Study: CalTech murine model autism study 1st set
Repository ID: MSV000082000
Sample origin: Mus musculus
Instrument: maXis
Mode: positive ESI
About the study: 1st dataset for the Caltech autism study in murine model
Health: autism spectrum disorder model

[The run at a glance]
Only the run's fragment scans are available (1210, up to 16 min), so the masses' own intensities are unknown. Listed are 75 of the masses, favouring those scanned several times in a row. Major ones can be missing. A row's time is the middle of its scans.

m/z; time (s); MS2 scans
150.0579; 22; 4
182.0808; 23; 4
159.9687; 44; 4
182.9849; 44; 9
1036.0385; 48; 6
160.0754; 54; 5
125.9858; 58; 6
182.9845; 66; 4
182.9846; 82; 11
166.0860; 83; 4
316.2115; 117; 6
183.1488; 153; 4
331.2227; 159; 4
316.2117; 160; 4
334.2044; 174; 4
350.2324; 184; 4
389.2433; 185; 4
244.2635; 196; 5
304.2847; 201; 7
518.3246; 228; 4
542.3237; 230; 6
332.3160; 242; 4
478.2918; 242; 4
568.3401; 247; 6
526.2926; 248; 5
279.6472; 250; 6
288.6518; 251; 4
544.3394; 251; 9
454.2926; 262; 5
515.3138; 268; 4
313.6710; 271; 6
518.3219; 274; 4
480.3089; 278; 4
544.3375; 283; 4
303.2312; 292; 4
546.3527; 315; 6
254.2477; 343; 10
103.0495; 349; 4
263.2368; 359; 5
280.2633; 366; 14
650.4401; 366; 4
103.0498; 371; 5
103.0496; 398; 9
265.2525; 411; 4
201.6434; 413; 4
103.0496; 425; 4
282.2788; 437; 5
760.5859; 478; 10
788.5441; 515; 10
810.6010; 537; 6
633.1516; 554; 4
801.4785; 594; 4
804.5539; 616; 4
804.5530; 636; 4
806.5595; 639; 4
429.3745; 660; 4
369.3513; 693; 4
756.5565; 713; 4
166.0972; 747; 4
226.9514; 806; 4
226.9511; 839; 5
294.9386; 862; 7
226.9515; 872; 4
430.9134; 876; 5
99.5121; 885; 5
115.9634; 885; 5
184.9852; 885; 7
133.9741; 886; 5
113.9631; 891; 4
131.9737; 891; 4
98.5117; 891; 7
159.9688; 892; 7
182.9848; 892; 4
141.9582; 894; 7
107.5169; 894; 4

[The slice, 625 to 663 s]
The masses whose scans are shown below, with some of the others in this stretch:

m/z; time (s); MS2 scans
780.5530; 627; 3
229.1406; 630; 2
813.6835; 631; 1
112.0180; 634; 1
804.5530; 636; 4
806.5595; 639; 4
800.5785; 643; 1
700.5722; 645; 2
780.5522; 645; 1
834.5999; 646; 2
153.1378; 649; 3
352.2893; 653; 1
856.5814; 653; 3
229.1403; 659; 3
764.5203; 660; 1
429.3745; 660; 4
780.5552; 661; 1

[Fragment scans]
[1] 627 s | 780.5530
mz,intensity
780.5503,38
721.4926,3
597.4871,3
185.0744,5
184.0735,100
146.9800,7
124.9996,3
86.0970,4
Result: Tentative composition C42H80NNaO8P+. Class: Glycerophospholipids. This ion alone may not settle the call.
Annotated peaks:
  m/z 146.9800 C2H5NaO4P+
  m/z 780.5503 C42H80NNaO8P+ precursor

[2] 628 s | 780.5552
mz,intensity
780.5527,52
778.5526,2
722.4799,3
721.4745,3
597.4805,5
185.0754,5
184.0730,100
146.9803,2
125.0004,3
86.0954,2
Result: Tentative composition C42H80NNaO8P+. Class: Glycerophospholipids.

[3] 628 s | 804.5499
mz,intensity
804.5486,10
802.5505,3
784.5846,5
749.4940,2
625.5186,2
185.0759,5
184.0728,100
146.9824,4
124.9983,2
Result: C46H79NO8P+; most likely C46H78NO8P as [M+H]+. No structure assigned.
Annotated peaks:
  m/z 184.0728 C5H15NO4P+
  m/z 804.5486 C46H79NO8P+ precursor

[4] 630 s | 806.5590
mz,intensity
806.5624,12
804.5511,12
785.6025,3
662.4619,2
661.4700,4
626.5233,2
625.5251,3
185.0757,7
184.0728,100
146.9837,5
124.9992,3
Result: Tentatively the lipid PC 38:7 (C46H78NO8P, [M+H]+). What was isolated is the M+2 isotope of that ion.

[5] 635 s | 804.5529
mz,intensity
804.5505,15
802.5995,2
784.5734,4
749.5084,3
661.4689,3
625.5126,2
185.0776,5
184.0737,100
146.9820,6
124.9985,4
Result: C46H79NO8P+; most likely C46H78NO8P as [M+H]+. No structure assigned. Class: Glycerophospholipids.

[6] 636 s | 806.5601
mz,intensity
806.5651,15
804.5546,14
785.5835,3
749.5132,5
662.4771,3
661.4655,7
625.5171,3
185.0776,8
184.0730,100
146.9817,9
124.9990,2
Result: Tentatively the lipid PC 38:7 (C46H78NO8P, [M+H]+). What was isolated is the M+2 isotope of that ion.

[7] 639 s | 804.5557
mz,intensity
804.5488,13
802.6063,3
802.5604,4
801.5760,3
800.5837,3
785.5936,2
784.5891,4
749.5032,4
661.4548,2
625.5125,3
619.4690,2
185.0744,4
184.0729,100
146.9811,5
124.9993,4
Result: Probably PC 38:7, C46H78NO8P, as [M+H]+.
Annotated peaks:
  m/z 184.0729 C5H15NO4P+
  m/z 749.5032 C43H74O8P+ loss of C3H5N
  m/z 804.5488 C46H79NO8P+ precursor

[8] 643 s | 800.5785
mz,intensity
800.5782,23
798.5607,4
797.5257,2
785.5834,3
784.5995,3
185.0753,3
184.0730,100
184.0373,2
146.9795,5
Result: Probably PC 36:3;O, C44H82NO9P, as [M+H]+.
Annotated peaks:
  m/z 184.0730 C5H15NO4P+
  m/z 800.5782 C44H83NO9P+ precursor

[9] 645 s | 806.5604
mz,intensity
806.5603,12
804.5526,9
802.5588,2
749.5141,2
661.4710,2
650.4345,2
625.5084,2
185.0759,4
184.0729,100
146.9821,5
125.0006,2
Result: C46H81NO8P+; most likely C46H80NO8P as [M+H]+. No structure assigned. Class: Glycerophospholipids.
Annotated peaks:
  m/z 184.0729 C5H15NO4P+
  m/z 806.5603 C46H81NO8P+ precursor

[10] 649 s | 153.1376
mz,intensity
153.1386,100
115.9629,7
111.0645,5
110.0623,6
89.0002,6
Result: Tentative composition C9H17N2+. A better scan would help confirm this.

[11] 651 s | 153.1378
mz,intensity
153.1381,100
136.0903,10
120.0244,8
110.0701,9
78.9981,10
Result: Tentative composition C9H17N2+. A better scan would help confirm this.

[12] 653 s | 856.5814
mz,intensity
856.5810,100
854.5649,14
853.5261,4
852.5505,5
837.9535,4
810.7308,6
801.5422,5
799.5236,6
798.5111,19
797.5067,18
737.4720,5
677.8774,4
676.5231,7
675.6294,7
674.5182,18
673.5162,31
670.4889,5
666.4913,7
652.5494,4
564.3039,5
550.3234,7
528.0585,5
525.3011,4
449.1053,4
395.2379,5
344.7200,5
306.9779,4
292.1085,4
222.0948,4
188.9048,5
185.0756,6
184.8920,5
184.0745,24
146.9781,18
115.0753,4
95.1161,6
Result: Tentatively the lipid PC 40:6 (C48H84NO8P, [M+Na]+).
Annotated peaks:
  m/z 115.0753 C6H11O2+
  m/z 797.5067 C45H75NaO8P+ loss of C3H9N
  m/z 798.5111 C45H76NaO8P+•
  m/z 799.5236 C45H77NaO8P+ loss of C3H7N
  m/z 856.5810 C48H84NNaO8P+ precursor

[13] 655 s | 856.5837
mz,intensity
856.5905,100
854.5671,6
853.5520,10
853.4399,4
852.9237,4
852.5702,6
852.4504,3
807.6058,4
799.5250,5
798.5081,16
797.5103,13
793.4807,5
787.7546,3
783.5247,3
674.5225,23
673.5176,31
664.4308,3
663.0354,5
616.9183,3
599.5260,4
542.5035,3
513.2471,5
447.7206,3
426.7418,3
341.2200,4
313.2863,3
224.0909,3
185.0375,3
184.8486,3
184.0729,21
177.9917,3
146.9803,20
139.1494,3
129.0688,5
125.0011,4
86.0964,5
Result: Neutral losses: C3H9N to 797.5103. Fragments with one fitting formula: 86.0964 C5H12N+.

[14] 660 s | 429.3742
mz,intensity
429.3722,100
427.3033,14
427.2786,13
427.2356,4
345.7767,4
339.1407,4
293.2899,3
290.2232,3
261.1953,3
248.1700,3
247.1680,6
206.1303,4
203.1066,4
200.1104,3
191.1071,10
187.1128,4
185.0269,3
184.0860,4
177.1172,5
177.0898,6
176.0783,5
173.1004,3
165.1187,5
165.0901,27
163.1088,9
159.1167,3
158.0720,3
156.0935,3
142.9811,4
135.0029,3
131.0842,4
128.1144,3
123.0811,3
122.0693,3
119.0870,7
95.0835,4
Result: Tentative composition C29H49O2+. A better scan would help confirm this.

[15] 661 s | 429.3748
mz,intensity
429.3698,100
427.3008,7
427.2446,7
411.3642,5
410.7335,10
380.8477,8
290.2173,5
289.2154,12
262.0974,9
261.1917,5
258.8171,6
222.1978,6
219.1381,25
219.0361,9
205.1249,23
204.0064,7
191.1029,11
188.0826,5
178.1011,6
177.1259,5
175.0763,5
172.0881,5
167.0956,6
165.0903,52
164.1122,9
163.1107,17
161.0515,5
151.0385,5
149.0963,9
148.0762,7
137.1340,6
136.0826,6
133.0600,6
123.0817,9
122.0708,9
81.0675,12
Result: Tentative composition C29H49O2+. A better scan would help confirm this.

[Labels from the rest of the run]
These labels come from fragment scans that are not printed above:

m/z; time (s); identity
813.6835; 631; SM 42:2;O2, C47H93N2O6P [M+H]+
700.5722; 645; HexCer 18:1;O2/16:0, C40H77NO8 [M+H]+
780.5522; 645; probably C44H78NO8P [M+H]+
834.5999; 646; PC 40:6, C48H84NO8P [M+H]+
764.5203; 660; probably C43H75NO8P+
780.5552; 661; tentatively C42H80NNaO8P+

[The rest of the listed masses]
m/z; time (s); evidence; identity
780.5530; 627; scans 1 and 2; tentatively C42H80NNaO8P+
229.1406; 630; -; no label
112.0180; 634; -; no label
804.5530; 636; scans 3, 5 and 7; likely PC 38:7, C46H78NO8P [M+H]+
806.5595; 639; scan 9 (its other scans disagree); probably C46H80NO8P [M+H]+
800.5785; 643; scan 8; likely PC 36:3;O, C44H82NO9P [M+H]+
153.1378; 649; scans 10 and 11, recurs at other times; tentatively C9H17N2+ (perhaps background, or a peak's tail)
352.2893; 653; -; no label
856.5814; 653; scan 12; tentatively PC 40:6, C48H84NO8P [M+Na]+
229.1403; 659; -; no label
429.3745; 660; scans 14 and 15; tentatively C29H49O2+